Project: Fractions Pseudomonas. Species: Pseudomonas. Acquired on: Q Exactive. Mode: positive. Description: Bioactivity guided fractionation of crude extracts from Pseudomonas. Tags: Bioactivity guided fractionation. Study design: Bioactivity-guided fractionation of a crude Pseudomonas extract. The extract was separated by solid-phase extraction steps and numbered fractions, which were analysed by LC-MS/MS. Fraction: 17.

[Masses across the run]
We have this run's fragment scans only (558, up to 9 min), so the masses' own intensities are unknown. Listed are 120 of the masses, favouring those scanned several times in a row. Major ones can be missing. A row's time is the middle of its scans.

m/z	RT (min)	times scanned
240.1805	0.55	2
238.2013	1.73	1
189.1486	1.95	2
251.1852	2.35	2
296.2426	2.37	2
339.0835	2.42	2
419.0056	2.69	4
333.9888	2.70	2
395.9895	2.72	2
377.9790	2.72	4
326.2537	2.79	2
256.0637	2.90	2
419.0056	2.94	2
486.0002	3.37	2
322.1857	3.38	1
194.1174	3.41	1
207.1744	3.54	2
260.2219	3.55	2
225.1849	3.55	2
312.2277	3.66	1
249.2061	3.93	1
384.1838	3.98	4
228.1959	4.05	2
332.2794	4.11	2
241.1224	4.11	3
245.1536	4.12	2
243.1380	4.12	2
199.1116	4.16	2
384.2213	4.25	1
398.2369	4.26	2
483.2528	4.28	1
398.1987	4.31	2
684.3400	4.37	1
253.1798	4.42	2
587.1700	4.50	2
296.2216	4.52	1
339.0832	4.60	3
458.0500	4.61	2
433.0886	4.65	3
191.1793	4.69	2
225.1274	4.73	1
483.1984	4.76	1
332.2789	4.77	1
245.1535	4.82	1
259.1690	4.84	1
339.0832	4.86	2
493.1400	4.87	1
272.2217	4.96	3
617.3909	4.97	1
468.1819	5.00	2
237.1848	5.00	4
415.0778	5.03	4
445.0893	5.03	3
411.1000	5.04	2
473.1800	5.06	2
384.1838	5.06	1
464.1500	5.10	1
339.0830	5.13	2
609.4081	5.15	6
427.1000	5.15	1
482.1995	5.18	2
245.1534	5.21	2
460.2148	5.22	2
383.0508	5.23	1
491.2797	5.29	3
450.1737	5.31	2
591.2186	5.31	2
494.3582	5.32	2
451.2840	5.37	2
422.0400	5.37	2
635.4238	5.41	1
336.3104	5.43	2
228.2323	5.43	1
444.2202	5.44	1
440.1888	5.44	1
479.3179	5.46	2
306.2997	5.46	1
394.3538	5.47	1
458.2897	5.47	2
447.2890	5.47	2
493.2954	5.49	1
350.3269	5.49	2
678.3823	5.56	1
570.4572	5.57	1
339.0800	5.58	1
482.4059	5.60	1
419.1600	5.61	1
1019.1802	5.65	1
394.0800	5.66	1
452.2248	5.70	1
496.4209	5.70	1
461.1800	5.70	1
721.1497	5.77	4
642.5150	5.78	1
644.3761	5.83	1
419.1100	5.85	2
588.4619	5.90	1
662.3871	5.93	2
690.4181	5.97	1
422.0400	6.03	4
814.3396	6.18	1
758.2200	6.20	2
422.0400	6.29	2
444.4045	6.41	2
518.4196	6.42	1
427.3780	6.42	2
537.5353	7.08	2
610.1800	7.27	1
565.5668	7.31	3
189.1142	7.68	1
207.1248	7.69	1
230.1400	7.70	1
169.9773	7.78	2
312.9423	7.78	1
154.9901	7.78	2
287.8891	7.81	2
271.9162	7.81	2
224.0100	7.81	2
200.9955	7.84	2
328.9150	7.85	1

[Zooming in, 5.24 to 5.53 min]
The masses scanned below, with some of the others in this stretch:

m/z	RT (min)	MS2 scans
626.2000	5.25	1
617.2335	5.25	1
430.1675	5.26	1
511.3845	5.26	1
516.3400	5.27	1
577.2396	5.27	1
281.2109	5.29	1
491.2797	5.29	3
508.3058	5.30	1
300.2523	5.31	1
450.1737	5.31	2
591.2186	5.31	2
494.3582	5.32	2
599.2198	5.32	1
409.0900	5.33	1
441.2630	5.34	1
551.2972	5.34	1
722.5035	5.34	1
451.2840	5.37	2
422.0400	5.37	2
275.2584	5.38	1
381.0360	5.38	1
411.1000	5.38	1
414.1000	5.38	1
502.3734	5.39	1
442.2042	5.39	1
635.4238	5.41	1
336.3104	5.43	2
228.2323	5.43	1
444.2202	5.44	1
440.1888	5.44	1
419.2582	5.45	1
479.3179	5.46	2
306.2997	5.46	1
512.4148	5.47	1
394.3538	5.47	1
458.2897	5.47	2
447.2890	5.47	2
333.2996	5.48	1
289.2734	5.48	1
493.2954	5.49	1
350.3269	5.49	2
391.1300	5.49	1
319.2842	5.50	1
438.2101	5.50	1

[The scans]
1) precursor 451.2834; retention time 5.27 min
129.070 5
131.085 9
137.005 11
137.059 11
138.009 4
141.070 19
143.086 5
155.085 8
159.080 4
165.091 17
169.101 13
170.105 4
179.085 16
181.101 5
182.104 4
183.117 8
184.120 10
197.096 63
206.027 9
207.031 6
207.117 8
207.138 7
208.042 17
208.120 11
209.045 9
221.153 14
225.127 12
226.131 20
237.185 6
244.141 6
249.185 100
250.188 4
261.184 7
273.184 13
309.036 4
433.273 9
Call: Best ion formula, uncertain: C29H39O4+. (p = 0.58)

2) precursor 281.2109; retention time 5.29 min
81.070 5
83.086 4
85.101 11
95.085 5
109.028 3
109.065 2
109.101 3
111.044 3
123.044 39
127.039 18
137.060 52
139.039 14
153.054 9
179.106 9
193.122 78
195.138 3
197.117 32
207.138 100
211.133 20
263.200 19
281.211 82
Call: Composition C17H29O3+; not identified further. (p = 1.00)

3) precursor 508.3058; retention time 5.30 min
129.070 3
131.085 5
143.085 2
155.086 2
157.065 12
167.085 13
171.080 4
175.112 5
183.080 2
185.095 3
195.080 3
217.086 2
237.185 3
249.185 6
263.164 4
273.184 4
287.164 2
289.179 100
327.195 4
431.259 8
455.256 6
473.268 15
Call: Neutral losses: H2O + NH3 to 473.268. Best ion formula, uncertain: C31H42NO5+. (p = 0.58)

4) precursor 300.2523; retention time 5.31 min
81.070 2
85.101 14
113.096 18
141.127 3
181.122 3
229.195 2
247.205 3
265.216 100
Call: Composition C17H34NO3+; not identified further. (p = 0.98)

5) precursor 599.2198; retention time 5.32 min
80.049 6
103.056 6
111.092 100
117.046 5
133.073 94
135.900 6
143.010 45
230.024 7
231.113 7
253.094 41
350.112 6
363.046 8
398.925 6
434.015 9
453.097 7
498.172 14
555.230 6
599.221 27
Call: By mass alone: 111.092 C6H11N2+, 80.049 C5H6N+. Formula: undetermined. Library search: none.

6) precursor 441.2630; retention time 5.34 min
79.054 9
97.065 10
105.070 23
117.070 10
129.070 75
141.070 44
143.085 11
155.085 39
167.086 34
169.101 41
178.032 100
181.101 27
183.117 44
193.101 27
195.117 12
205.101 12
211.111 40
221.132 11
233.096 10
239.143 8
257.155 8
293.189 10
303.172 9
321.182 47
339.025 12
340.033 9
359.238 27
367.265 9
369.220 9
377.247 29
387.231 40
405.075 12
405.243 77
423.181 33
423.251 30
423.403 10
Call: Neutral losses: H2O to 423.251, 2 H2O to 405.243, 3 H2O to 387.231, CH2O2 + H2O to 377.247. Composition C27H37O5+; not identified further. (p = 0.91)

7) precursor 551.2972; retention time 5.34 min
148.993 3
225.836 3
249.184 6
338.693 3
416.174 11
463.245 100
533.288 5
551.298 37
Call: Formula: undetermined. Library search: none.

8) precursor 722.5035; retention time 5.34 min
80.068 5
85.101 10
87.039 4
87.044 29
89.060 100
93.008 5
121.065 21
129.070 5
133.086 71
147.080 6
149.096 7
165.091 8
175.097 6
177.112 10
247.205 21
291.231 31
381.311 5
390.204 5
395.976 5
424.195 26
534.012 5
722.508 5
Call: Tentatively CCCCCCCCCc1ccc(OCCOCCOCCOCCOCCOCCOCCOCCOCCOCCOCCO)cc1 or a related isomer (C37H68O12, [M+NH4]+). (p = 0.52). Class: Phenol ethers.
Ranked candidates for C37H68O12 [M+NH4]+:
  CCCCCCCCCc1ccc(OCCOCCOCCOCCOCCOCCOCCOCCOCCOCCOCCO)cc1: 0.26
  CCCCCCC(C)(C)c1ccc(OCCOCCOCCOCCOCCOCCOCCOCCOCCOCCOCCO)cc1: 0.11
  CCC(C)CCC(CC)c1ccc(OCCOCCOCCOCCOCCOCCOCCOCCOCCOCCOCCO)cc1: 0.06
  none of these: 0.57

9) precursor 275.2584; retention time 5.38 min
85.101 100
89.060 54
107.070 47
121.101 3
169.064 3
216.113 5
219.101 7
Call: C16H35O3+; most likely C16H34O3 as [M+H]+. No structure assigned. (p = 0.99) Class: Organooxygen compounds.

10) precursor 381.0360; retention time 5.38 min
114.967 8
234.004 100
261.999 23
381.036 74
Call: Best ion formula, uncertain: C19H13N2O3S2+. (p = 0.67)

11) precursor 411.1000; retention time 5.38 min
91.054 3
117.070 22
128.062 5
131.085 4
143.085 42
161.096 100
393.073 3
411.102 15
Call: By mass alone: 143.085 C11H11+, 117.070 C9H9+. Tentative formulas, best first: C22H20O6P+ 0.45; C21H19N2O5S+ 0.28; C24H16ClN4O+ 0.09. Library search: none.

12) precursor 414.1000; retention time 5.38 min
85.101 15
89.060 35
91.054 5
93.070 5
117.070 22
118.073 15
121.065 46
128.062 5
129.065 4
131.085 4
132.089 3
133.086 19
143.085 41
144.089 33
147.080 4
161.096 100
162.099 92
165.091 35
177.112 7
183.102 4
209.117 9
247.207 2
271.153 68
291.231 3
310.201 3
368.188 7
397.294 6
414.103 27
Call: By mass alone: 143.085 C11H11+, 117.070 C9H9+, 93.070 C7H9+, 89.060 C4H9O2+, 85.101 C6H13+. Tentative formulas, best first: C13H24N3O8S2+ 0.10. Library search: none.

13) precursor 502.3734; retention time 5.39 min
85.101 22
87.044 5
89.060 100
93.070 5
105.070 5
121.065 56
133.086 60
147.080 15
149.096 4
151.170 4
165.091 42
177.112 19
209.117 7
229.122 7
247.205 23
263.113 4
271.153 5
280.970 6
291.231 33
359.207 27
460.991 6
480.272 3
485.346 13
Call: Neutral losses: NH3 to 485.346. C27H52NO7+; most likely C27H48O7 as [M+NH4]+. No structure assigned. (p = 0.99). Class: Benzene and substituted derivatives.
Ranked candidates for C27H48O7 [M+NH4]+:
  CCCCCCC(C)(C)c1ccc(OCCOCCOCCOCCOCCOCCO)cc1: 0.21
  CCCCCCCCCc1ccc(OCCOCCOCCOCCOCCOCCO)cc1: 0.14
  none of these: 0.65

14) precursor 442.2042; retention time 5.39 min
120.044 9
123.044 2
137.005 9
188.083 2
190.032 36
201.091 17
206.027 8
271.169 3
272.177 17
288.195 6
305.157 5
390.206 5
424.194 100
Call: Composition C25H32NO4S+; not identified further. Another ion of the same compound would help confirm this. (p = 0.90)

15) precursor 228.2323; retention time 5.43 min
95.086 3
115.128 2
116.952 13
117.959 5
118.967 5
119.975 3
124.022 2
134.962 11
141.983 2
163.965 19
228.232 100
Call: Likely inorganic or metal-containing ion. (p = 0.80)

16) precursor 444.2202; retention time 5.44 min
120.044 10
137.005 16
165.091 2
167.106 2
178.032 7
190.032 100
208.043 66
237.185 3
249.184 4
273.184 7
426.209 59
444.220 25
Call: C25H34NO4S+; most likely C25H33NO4S as [M+H]+. No structure assigned. (p = 0.97)

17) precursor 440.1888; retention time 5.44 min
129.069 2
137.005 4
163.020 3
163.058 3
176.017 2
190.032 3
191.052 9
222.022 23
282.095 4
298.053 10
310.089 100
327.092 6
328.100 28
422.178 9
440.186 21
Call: Best ion formula, uncertain: C25H30NO4S+. (p = 0.65)

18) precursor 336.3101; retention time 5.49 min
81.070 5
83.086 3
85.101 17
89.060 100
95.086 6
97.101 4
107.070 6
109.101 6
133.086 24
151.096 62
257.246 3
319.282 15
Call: Neutral losses: NH3 to 319.282. Likely Triethylene Glycol Monododecyl Ether, CCCCCCCCCCCCOCCOCCOCCO or a close isomer (C18H38O4, [M+NH4]+). (p = 0.72) Class: Organooxygen compounds.

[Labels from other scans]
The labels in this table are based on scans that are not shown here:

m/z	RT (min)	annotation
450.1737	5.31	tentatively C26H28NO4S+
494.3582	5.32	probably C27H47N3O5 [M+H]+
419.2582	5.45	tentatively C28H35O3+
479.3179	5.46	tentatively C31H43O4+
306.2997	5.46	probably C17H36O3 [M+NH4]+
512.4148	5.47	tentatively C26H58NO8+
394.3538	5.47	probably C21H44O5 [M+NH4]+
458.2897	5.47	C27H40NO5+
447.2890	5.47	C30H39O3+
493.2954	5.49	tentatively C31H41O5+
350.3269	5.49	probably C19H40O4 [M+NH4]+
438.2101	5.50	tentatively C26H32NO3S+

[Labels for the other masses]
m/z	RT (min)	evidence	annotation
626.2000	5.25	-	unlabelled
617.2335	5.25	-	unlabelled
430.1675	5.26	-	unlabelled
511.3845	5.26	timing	probably [M+NH4]+ of the molecule that gives 494.3582 (C27H47N3O5)
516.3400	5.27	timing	probably [M+Na]+ of the molecule that gives 494.3582 (C27H47N3O5)
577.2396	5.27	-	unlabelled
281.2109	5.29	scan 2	C17H29O3+
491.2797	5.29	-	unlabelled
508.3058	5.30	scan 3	tentatively C31H42NO5+
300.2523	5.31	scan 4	C17H34NO3+
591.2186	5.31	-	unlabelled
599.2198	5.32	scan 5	unlabelled
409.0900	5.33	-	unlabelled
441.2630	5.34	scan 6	C27H37O5+
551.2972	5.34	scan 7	unlabelled
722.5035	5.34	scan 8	tentatively CCCCCCCCCc1ccc(OCCOCCOCCOCCOCCOCCOCCOCCOCCOCCOCCO)cc1 or an isomer, C37H68O12 [M+NH4]+, usually a lab contaminant
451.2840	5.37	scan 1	tentatively C29H39O4+
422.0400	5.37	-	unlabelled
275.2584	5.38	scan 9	probably C16H34O3 [M+H]+
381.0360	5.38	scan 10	tentatively C19H13N2O3S2+
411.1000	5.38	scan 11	unlabelled
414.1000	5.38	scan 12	unlabelled
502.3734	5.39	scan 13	probably C27H48O7 [M+NH4]+
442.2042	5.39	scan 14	probably C25H32NO4S+
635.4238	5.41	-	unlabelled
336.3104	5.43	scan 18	likely Triethylene Glycol Monododecyl Ether or an isomer, C18H38O4 [M+NH4]+, usually a lab contaminant
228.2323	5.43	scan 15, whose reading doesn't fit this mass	unlabelled
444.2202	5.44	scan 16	probably C25H33NO4S [M+H]+
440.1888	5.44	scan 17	tentatively C25H30NO4S+
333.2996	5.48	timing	probably [M+H]+ of the molecule that gives 350.3269 (C19H40O4)
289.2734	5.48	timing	probably [M+H]+ of the molecule that gives 306.2997 (C17H36O3)
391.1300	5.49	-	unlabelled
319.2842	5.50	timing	probably [M+H]+ of the molecule that gives 336.3104 (likely Triethylene Glycol Monododecyl Ether or an isomer), usually a lab contaminant

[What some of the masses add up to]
- At 5.32 min, 3 masses probably come from one molecule, C27H47N3O5: 494.3582 [M+H]+, 516.3400 [M+Na]+ and 511.3845 [M+NH4]+.
- At 5.43 min, 2 masses probably come from one molecule, likely Triethylene Glycol Monododecyl Ether or an isomer (C18H38O4), usually a lab contaminant: 336.3104 [M+NH4]+ and 319.2842 [M+H]+.
- At 5.46 min, 2 masses probably come from one molecule, C17H36O3: 306.2997 [M+NH4]+ and 289.2734 [M+H]+.
- At 5.49 min, 2 masses probably come from one molecule, C19H40O4: 350.3269 [M+NH4]+ and 333.2996 [M+H]+.